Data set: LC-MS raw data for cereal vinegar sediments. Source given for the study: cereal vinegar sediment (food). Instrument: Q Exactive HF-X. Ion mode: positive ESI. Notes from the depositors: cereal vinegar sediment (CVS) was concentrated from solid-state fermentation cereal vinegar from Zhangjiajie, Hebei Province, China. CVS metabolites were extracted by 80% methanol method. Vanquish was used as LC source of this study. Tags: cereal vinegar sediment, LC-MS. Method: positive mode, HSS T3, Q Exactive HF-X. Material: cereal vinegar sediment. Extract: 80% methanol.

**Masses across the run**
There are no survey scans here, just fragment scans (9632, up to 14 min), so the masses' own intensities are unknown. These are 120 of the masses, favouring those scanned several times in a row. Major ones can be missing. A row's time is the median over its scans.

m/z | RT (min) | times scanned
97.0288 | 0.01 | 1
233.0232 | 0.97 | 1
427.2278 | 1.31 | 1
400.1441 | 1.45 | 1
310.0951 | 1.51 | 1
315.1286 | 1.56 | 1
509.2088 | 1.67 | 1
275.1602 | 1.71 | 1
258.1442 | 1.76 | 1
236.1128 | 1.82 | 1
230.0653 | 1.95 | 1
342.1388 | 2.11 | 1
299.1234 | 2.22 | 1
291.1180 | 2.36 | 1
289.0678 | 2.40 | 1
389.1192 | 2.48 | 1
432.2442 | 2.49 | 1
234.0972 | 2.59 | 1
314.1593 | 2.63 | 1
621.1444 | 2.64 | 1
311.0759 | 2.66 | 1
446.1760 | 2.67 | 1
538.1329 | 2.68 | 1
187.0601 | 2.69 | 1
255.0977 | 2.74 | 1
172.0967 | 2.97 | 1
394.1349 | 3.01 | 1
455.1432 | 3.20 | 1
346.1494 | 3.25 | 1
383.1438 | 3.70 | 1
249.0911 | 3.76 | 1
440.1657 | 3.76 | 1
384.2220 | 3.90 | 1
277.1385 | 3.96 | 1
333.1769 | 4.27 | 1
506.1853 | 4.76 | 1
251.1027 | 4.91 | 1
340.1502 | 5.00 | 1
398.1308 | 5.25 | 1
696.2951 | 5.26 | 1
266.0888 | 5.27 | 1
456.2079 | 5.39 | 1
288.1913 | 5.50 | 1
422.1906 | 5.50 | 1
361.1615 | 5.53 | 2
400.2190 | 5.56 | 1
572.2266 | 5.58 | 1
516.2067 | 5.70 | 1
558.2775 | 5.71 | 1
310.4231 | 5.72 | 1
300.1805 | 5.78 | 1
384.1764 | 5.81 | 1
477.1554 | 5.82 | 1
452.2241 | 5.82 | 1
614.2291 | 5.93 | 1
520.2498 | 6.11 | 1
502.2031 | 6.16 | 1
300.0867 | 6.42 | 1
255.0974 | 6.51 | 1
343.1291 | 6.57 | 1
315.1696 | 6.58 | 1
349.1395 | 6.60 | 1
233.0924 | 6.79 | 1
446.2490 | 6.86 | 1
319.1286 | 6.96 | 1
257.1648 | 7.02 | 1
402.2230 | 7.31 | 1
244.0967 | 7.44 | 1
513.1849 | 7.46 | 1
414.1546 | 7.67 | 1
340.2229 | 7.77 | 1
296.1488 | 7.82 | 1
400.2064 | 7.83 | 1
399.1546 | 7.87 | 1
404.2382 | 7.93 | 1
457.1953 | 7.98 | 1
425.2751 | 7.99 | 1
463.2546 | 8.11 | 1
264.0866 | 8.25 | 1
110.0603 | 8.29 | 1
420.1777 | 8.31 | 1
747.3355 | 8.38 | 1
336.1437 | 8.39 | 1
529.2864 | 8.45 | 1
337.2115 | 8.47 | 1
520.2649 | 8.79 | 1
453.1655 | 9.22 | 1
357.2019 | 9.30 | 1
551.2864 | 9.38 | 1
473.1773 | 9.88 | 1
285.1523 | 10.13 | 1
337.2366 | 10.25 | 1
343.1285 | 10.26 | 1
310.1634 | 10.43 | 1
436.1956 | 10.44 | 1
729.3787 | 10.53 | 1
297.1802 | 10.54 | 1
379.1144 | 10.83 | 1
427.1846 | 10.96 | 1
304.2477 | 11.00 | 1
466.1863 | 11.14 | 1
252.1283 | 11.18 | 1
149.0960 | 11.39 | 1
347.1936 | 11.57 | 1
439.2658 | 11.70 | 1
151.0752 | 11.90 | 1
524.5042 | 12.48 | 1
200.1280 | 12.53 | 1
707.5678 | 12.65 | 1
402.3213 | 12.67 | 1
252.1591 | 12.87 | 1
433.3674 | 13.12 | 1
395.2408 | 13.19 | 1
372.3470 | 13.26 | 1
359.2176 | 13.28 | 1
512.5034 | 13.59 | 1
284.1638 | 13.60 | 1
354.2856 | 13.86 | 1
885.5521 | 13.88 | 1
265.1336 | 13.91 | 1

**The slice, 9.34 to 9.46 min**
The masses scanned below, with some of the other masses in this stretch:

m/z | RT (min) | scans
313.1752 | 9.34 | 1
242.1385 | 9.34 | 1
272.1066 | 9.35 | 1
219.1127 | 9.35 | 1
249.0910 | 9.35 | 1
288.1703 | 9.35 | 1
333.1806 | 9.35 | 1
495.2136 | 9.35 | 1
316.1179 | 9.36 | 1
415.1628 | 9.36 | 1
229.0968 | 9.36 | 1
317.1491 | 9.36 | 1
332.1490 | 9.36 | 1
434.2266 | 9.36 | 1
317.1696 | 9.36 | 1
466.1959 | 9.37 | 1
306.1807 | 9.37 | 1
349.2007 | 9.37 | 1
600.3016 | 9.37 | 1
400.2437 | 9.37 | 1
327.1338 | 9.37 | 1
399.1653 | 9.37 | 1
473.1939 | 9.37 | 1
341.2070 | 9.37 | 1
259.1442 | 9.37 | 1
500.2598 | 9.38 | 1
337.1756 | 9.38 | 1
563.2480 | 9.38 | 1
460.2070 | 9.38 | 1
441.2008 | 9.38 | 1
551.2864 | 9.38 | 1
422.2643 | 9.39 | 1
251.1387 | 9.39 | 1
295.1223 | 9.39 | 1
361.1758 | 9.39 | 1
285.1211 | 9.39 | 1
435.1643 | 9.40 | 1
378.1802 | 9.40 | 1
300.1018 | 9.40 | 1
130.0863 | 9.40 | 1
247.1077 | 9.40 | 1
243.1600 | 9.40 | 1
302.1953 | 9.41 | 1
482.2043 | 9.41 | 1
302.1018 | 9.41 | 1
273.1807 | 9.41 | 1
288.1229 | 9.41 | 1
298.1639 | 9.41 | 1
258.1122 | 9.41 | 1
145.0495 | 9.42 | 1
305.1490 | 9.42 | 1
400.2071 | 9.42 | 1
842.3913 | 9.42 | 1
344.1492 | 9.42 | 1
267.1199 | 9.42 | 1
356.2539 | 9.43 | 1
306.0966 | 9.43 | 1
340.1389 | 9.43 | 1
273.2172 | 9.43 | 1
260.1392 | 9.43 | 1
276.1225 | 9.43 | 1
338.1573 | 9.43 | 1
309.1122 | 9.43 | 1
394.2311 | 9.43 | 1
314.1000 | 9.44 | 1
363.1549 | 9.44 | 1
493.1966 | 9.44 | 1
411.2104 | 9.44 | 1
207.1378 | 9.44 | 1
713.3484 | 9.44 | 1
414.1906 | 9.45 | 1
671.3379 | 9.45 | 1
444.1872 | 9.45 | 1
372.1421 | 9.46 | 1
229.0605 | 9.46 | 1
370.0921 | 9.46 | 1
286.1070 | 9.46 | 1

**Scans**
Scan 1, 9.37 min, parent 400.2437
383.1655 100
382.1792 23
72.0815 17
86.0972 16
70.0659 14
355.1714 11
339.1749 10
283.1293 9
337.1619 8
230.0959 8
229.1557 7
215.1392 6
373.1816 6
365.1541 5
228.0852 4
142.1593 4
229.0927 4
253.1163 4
Small ions: 86.0972 C5H12N+, 72.0815 C4H10N+, 70.0659 C4H8N+.

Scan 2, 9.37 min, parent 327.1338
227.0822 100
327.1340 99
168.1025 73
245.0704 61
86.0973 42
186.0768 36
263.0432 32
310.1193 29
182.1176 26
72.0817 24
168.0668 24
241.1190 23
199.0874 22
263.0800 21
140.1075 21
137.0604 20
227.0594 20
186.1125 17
Best ion formula, uncertain: C18H19N2O4+. (p = 0.51).
Peak formulas, by exact mass: m/z 72.0817 C4H10N+; m/z 86.0973 C5H12N+; m/z 137.0604 C8H9O2+; m/z 140.1075 C8H14NO+; m/z 168.0668 C8H10NO3+; m/z 168.1025 C9H14NO2+; m/z 186.0768 C8H12NO4+; m/z 199.0874 C12H11N2O+; m/z 227.0594 C13H9NO3+•; m/z 227.0822 C13H11N2O2+; m/z 327.1340 precursor

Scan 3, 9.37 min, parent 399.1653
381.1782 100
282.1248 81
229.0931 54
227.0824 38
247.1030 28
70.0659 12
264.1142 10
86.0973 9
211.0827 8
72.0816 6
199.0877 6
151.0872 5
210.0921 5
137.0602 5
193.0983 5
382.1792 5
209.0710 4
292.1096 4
Ion C20H23N4O5+, likely [M+H]+ of C20H22N4O5; structure open.

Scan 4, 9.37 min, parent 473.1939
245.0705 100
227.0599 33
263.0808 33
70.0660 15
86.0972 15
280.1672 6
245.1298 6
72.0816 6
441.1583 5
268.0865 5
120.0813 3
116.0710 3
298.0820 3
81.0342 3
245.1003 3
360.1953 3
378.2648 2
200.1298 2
Small ions: 86.0972 C5H12N+, 72.0816 C4H10N+, 70.0660 C4H8N+.

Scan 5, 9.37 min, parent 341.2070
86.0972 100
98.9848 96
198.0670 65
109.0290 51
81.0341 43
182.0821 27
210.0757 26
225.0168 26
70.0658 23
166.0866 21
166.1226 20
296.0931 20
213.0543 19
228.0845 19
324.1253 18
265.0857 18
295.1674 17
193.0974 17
Best ion formula, uncertain: C17H29N2O5+. (p = 0.78).
Peak formulas, by exact mass: m/z 70.0658 C4H8N+; m/z 81.0341 C5H5O+; m/z 86.0972 C5H12N+; m/z 109.0290 C6H5O2+; m/z 166.0866 C9H12NO2+; m/z 166.1226 C10H16NO+; m/z 182.0821 C9H12NO3+; m/z 193.0974 C10H13N2O2+; m/z 295.1674 C15H23N2O4+ (C2H6O lost)

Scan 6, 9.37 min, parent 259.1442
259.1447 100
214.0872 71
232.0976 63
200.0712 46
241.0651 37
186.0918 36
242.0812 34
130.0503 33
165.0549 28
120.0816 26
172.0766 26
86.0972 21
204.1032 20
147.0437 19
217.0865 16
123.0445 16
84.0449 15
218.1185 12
Best ion formula, uncertain: C15H19N2O2+. Possibly formed in the source. (p = 0.57).
Peak formulas, by exact mass: m/z 84.0449 C4H6NO+; m/z 86.0972 C5H12N+; m/z 120.0816 C8H10N+; m/z 123.0445 C7H7O2+; m/z 172.0766 C11H10NO+ (C4H9NO lost); m/z 186.0918 C12H12NO+ (C3H7NO lost); m/z 200.0712 C12H10NO2+ (C3H9N lost); m/z 204.1032 C12H14NO2+ (C3H5N lost); m/z 214.0872 C13H12NO2+ (C2H7N lost); m/z 218.1185 C13H16NO2+ (C2H3N lost); m/z 259.1447 precursor

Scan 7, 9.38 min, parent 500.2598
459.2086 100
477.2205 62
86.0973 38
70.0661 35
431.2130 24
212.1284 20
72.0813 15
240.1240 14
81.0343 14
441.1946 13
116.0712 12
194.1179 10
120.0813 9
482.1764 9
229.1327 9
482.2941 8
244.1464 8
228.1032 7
Small ions: 120.0813 C8H10N+, 116.0712 C5H10NO2+, 86.0973 C5H12N+, 81.0343 C5H5O+, 72.0813 C4H10N+.

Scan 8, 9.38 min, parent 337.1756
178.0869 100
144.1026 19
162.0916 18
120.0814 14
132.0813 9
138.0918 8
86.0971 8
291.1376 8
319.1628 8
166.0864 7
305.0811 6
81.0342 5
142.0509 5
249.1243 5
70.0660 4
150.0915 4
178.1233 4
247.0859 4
Ion C17H25N2O5+, likely [M+H]+ of C17H24N2O5; structure open. (p = 0.98).
Peak formulas, by exact mass: m/z 70.0660 C4H8N+; m/z 81.0342 C5H5O+; m/z 86.0971 C5H12N+; m/z 120.0814 C8H10N+; m/z 132.0813 C9H10N+; m/z 138.0918 C8H12NO+; m/z 142.0509 C6H8NO3+; m/z 144.1026 C7H14NO2+; m/z 150.0915 C9H12NO+; m/z 162.0916 C10H12NO+; m/z 166.0864 C9H12NO2+; m/z 178.0869 C10H12NO2+; m/z 249.1243 C13H17N2O3+ (C4H8O2 lost)

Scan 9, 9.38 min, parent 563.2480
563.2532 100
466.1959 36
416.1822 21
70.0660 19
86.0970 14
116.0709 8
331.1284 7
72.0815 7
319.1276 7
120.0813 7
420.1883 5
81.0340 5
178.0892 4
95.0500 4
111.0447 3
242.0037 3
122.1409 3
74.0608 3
Ion C28H36N4NaO7+, likely [M+Na]+ of C28H36N4O7; structure open. (p = 0.92).
Peak formulas, by exact mass: m/z 70.0660 C4H8N+; m/z 72.0815 C4H10N+; m/z 74.0608 C3H8NO+; m/z 81.0340 C5H5O+; m/z 86.0970 C5H12N+; m/z 95.0500 C6H7O+; m/z 111.0447 C6H7O2+; m/z 116.0709 C5H10NO2+; m/z 120.0813 C8H10N+; m/z 242.0037 C5H5N3NaO7+; m/z 319.1276 C14H20N2NaO5+; m/z 331.1284 C15H20N2NaO5+; m/z 420.1883 C19H29N2NaO7+•; m/z 466.1959 C23H29N3NaO6+ (C5H7NO lost); m/z 563.2532 precursor

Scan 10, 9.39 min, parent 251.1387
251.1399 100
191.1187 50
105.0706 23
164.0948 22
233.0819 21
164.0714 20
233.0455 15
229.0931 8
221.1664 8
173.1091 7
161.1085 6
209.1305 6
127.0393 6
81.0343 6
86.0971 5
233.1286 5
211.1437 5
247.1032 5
Composition C13H19N2O3+; not identified further. (p = 1.00).
Peak formulas, by exact mass: m/z 81.0343 C5H5O+; m/z 86.0971 C5H12N+; m/z 105.0706 C8H9+; m/z 127.0393 C6H7O3+; m/z 161.1085 C10H13N2+ (C3H6O3 lost); m/z 164.0714 C9H10NO2+ (C4H9NO lost); m/z 164.0948 C9H12N2O+•; m/z 173.1091 C11H13N2+ (C2H6O3 lost); m/z 191.1187 C11H15N2O+ (C2H4O2 lost); m/z 233.1286 C13H17N2O2+ (H2O lost); m/z 251.1399 precursor

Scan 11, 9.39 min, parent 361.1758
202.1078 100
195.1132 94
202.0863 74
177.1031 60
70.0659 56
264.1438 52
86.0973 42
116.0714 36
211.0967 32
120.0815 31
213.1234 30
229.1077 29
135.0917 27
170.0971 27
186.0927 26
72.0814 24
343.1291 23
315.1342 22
Ion C19H25N2O5+, likely [M+H]+ of C19H24N2O5; structure open. (p = 0.92).
Peak formulas, by exact mass: m/z 70.0659 C4H8N+; m/z 72.0814 C4H10N+; m/z 86.0973 C5H12N+; m/z 116.0714 C5H10NO2+; m/z 120.0815 C8H10N+; m/z 135.0917 C8H11N2+; m/z 170.0971 C12H12N+; m/z 177.1031 C10H13N2O+; m/z 186.0927 C12H12NO+; m/z 195.1132 C10H15N2O2+; m/z 202.0863 C12H12NO2+; m/z 202.1078 C9H16NO4+; m/z 211.0967 C11H15O4+; m/z 213.1234 C10H17N2O3+; m/z 229.1077 C11H17O5+

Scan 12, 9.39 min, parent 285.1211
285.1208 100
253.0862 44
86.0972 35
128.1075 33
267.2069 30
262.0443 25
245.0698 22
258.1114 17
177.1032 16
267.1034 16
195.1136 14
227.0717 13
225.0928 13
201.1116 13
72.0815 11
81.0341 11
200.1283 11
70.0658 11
Mass differences fit HCN to 258.1114. Small ions: 128.1075 C7H14NO+, 86.0972 C5H12N+, 81.0341 C5H5O+, 72.0815 C4H10N+, 70.0658 C4H8N+.

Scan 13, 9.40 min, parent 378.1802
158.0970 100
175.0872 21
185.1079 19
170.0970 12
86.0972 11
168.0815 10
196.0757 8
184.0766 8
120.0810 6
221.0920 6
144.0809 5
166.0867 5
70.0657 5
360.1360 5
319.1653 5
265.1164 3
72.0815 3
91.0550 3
Ion C22H24N3O3+, likely [M+H]+ of C22H23N3O3; structure open. (p = 0.94). Likely class: Carboxylic acids and derivatives.
Chance of each structure for C22H23N3O3 [M+H]+: CC1NC(C(=O)NC(Cc2ccccc2)C(=O)O)Cc2c1[nH]c1ccccc21 (in silico) 18%; other 82%
Peak formulas, by exact mass: m/z 70.0657 C4H8N+; m/z 86.0972 C5H12N+; m/z 120.0810 C8H10N+; m/z 144.0809 C10H10N+; m/z 158.0970 C11H12N+; m/z 166.0867 C9H12NO2+; m/z 168.0815 C12H10N+; m/z 170.0970 C12H12N+; m/z 175.0872 C10H11N2O+; m/z 184.0766 C12H10NO+; m/z 185.1079 C12H13N2+; m/z 196.0757 C13H10NO+

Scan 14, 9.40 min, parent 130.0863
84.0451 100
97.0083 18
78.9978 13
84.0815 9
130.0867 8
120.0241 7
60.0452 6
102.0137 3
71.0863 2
Composition C6H12NO2+; not identified further. (p = 1.00).
Peak formulas, by exact mass: m/z 60.0452 C2H6NO+ (C4H6O lost); m/z 84.0451 C4H6NO+ (C2H6O lost); m/z 84.0815 C5H10N+ (CH2O2 lost); m/z 130.0867 precursor

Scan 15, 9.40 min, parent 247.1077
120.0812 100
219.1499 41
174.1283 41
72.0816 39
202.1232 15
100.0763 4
Ion C13H15N2O3+, likely [M+H]+ of C13H14N2O3; structure open. (p = 0.82).
Peak formulas, by exact mass: m/z 72.0816 C4H10N+; m/z 120.0812 C8H10N+

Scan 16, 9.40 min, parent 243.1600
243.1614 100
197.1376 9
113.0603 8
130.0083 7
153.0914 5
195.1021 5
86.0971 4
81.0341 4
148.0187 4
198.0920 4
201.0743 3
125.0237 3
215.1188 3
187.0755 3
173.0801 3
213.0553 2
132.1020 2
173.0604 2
Small ions: 113.0603 C6H9O2+, 86.0971 C5H12N+, 81.0341 C5H5O+.

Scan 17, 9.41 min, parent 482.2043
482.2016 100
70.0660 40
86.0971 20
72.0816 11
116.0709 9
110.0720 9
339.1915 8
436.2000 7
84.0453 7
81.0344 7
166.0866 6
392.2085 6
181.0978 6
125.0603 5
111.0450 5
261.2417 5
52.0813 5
Mass differences fit CH2O2 to 436.2000. Small ions: 125.0603 C7H9O2+, 116.0709 C5H10NO2+, 111.0450 C6H7O2+, 110.0720 C5H8N3+, 86.0971 C5H12N+, 84.0453 C4H6NO+, 81.0344 C5H5O+, 72.0816 C4H10N+.

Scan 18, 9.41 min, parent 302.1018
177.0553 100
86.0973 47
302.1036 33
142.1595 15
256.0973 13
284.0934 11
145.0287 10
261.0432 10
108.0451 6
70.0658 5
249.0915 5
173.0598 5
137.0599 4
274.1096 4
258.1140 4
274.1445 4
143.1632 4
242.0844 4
Ion C16H16NO5+, likely [M+H]+ of C16H15NO5; structure open. (p = 0.84).
Peak formulas, by exact mass: m/z 70.0658 C4H8N+; m/z 108.0451 C6H6NO+; m/z 137.0599 C8H9O2+; m/z 145.0287 C9H5O2+; m/z 173.0598 C11H9O2+; m/z 177.0553 C10H9O3+; m/z 256.0973 C15H14NO3+ (CH2O2 lost); m/z 258.1140 C15H16NO3+ (CO2 lost); m/z 284.0934 C16H14NO4+ (H2O lost); m/z 302.1036 precursor

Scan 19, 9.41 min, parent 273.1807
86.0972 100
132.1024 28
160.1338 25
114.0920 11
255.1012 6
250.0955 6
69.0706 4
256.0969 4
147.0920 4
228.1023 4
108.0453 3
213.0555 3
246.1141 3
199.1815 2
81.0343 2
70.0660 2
Ion C13H25N2O4+, likely [M+H]+ of C13H24N2O4; structure open. (p = 0.96).
Peak formulas, by exact mass: m/z 69.0706 C5H9+; m/z 86.0972 C5H12N+; m/z 114.0920 C6H12NO+; m/z 132.1024 C6H14NO2+; m/z 160.1338 C8H18NO2+

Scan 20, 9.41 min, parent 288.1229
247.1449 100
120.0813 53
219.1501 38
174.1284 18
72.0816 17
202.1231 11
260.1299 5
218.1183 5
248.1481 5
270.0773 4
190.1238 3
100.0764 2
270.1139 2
Best ion formula, uncertain: C16H18NO4+. Possibly formed in the source. Some main peaks are unassigned, so the spectrum may be mixed.

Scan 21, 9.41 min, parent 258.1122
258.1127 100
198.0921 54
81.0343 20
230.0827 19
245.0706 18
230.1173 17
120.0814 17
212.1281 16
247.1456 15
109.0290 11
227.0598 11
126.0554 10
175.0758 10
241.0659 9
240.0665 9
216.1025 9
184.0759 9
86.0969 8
Composition C15H16NO3+; not identified further. (p = 1.00).
Peak formulas, by exact mass: m/z 81.0343 C5H5O+; m/z 109.0290 C6H5O2+; m/z 120.0814 C8H10N+; m/z 126.0554 C6H8NO2+; m/z 175.0758 C11H11O2+ (C4H5NO lost); m/z 184.0759 C12H10NO+ (C3H6O2 lost); m/z 198.0921 C13H12NO+ (C2H4O2 lost); m/z 216.1025 C13H14NO2+ (C2H2O lost); m/z 230.0827 C13H12NO3+ (C2H4 lost); m/z 258.1127 precursor

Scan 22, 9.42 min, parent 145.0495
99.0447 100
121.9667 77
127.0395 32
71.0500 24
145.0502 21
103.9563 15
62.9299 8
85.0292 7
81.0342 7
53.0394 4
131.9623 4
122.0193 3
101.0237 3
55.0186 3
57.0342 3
Composition C6H9O4+; not identified further. (p = 0.99).
Peak formulas, by exact mass: m/z 71.0500 C4H7O+ (C2H2O3 lost); m/z 81.0342 C5H5O+ (CH2O2 + H2O lost); m/z 85.0292 C4H5O2+ (C2H4O2 lost); m/z 99.0447 C5H7O2+ (CH2O2 lost); m/z 127.0395 C6H7O3+ (H2O lost); m/z 145.0502 precursor

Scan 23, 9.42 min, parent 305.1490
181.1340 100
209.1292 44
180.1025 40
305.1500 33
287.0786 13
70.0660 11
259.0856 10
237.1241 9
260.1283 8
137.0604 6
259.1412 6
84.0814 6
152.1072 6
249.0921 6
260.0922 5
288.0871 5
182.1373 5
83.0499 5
Ion C16H21N2O4+, likely [M+H]+ of C16H20N2O4; structure open. (p = 0.85).
Peak formulas, by exact mass: m/z 70.0660 C4H8N+; m/z 83.0499 C5H7O+; m/z 84.0814 C5H10N+; m/z 137.0604 C8H9O2+; m/z 152.1072 C9H14NO+; m/z 180.1025 C10H14NO2+; m/z 181.1340 C10H17N2O+; m/z 209.1292 C11H17N2O2+ (C5H4O2 lost); m/z 237.1241 C12H17N2O3+ (C4H4O lost); m/z 260.0922 C14H14NO4+ (C2H7N lost); m/z 305.1500 precursor

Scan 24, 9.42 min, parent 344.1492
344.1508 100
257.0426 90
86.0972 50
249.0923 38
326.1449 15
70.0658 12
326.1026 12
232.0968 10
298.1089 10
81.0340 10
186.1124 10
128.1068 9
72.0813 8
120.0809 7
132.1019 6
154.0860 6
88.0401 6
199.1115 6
Best ion formula, uncertain: C19H22NO5+. (p = 0.72).
Peak formulas, by exact mass: m/z 70.0658 C4H8N+; m/z 72.0813 C4H10N+; m/z 81.0340 C5H5O+; m/z 86.0972 C5H12N+; m/z 88.0401 C3H6NO2+; m/z 120.0809 C8H10N+; m/z 128.1068 C7H14NO+; m/z 132.1019 C6H14NO2+; m/z 154.0860 C8H12NO2+; m/z 186.1124 C9H16NO3+; m/z 249.0923 C17H13O2+; m/z 298.1089 C17H16NO4+ (C2H6O lost); m/z 344.1508 precursor

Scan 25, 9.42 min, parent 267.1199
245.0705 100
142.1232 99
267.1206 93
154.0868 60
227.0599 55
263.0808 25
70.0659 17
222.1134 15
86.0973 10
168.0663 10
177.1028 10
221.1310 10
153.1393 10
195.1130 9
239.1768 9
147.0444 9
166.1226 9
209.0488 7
Small ions: 70.0659 C4H8N+.

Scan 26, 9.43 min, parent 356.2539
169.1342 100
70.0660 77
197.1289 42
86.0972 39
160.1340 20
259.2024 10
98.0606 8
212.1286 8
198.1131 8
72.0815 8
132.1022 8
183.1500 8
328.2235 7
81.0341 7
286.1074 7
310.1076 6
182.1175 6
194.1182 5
Ion C18H34N3O4+, likely [M+H]+ of C18H33N3O4; structure open. (p = 0.98).
Peak formulas, by exact mass: m/z 70.0660 C4H8N+; m/z 72.0815 C4H10N+; m/z 81.0341 C5H5O+; m/z 86.0972 C5H12N+; m/z 98.0606 C5H8NO+; m/z 132.1022 C6H14NO2+; m/z 160.1340 C8H18NO2+; m/z 169.1342 C9H17N2O+; m/z 182.1175 C10H16NO2+; m/z 183.1500 C10H19N2O+; m/z 194.1182 C11H16NO2+; m/z 197.1289 C10H17N2O2+; m/z 198.1131 C10H16NO3+; m/z 212.1286 C11H18NO3+; m/z 259.2024 C13H27N2O3+ (C5H7NO lost); m/z 328.2235 C16H30N3O4+ (C2H4 lost)

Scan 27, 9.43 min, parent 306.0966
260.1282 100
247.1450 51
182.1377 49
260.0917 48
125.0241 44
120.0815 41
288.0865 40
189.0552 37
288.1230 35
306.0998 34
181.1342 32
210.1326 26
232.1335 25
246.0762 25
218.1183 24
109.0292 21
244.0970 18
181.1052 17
Mass differences fit H2O to 288.0865, CH2O2 to 260.0917, C2H4O2 to 246.0762. Small ions: 125.0241 C6H5O3+, 120.0815 C8H10N+, 109.0292 C6H5O2+.

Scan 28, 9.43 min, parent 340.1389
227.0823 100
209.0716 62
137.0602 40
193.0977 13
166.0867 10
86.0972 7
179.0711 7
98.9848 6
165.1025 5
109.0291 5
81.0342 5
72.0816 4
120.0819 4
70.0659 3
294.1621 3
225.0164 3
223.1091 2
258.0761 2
Best ion formula, uncertain: C16H22NO7+. Another ion of the same compound would help confirm this. Some main peaks are unassigned, so the spectrum may be mixed.

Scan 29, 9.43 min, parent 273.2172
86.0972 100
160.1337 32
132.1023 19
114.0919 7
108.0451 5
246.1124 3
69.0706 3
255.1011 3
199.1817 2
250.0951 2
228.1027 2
Ion C14H29N2O3+, likely [M+H]+ of C14H28N2O3; structure open. (p = 0.99).
Peak formulas, by exact mass: m/z 86.0972 C5H12N+; m/z 108.0451 C6H6NO+; m/z 114.0919 C6H12NO+; m/z 132.1023 C6H14NO2+; m/z 160.1337 C8H18NO2+

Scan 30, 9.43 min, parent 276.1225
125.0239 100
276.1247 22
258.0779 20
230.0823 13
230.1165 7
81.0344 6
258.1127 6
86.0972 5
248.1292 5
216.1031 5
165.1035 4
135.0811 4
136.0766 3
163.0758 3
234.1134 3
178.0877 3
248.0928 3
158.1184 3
Composition C15H18NO4+; not identified further. (p = 0.96).
Peak formulas, by exact mass: m/z 81.0344 C5H5O+; m/z 86.0972 C5H12N+; m/z 125.0239 C6H5O3+; m/z 216.1031 C13H14NO2+ (C2H4O2 lost); m/z 230.0823 C13H12NO3+ (C2H6O lost); m/z 248.1292 C14H18NO3+ (CO lost); m/z 258.1127 C15H16NO3+ (H2O lost); m/z 276.1247 precursor

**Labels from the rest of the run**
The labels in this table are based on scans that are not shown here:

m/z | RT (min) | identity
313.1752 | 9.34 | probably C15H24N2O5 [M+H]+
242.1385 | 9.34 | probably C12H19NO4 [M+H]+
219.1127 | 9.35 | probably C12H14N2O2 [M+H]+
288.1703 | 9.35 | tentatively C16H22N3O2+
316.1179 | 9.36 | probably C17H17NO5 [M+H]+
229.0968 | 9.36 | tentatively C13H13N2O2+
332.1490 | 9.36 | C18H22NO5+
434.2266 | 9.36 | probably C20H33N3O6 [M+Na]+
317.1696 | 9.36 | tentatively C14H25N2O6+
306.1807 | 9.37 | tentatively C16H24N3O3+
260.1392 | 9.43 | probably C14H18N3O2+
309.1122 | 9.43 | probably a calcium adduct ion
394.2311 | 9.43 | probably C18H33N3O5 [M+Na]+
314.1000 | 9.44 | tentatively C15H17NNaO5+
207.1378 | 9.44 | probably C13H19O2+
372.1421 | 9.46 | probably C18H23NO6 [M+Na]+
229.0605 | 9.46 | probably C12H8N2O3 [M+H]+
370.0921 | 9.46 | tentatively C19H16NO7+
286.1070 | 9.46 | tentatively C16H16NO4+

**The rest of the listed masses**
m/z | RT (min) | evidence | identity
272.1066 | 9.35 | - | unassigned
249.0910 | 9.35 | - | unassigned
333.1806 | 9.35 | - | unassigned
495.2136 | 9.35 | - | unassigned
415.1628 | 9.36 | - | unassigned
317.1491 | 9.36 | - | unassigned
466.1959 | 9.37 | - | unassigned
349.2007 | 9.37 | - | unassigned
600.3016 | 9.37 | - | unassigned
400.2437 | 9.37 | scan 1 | unassigned
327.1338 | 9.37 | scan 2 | tentatively C18H19N2O4+
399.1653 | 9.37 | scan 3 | probably C20H22N4O5 [M+H]+
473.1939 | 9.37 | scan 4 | unassigned
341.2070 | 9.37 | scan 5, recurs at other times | tentatively C17H29N2O5+ (perhaps background, or a peak's tail)
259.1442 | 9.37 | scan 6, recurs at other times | tentatively C15H19N2O2+ (perhaps background, or a peak's tail)
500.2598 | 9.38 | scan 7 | unassigned
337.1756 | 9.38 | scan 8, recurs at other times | probably C17H24N2O5 [M+H]+ (perhaps background, or a peak's tail)
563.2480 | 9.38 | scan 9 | probably C28H36N4O7 [M+Na]+
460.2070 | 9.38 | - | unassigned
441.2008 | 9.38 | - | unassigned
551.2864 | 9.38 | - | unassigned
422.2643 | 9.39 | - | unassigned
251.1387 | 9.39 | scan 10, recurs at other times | C13H19N2O3+ (perhaps background, or a peak's tail)
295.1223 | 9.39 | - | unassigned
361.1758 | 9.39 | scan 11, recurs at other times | probably C19H24N2O5 [M+H]+ (perhaps background, or a peak's tail)
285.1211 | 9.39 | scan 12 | unassigned
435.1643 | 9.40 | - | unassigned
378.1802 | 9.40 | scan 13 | probably C22H23N3O3 [M+H]+
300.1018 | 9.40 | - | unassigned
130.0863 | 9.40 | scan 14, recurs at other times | C6H12NO2+ (perhaps background, or a peak's tail)
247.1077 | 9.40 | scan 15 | probably C13H14N2O3 [M+H]+
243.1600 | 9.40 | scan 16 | unassigned
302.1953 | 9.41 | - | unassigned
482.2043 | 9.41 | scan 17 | unassigned
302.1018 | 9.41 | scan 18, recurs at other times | probably C16H15NO5 [M+H]+ (perhaps background, or a peak's tail)
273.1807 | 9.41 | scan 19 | probably C13H24N2O4 [M+H]+
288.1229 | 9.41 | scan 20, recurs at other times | tentatively C16H18NO4+ (the spectrum may be mixed) (perhaps background, or a peak's tail)
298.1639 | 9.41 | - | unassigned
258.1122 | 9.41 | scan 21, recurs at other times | C15H16NO3+ (perhaps background, or a peak's tail)
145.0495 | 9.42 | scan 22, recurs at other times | C6H9O4+ (perhaps background, or a peak's tail)
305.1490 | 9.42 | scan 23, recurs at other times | probably C16H20N2O4 [M+H]+ (perhaps background, or a peak's tail)
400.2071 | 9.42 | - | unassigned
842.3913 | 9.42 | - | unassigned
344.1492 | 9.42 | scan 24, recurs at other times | tentatively C19H22NO5+ (perhaps background, or a peak's tail)
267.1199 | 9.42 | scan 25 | unassigned
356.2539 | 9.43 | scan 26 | probably C18H33N3O4 [M+H]+
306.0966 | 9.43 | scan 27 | unassigned
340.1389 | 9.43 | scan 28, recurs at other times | tentatively C16H22NO7+ (the spectrum may be mixed) (perhaps background, or a peak's tail)
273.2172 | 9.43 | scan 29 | probably C14H28N2O3 [M+H]+
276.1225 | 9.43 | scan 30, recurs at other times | C15H18NO4+ (perhaps background, or a peak's tail)
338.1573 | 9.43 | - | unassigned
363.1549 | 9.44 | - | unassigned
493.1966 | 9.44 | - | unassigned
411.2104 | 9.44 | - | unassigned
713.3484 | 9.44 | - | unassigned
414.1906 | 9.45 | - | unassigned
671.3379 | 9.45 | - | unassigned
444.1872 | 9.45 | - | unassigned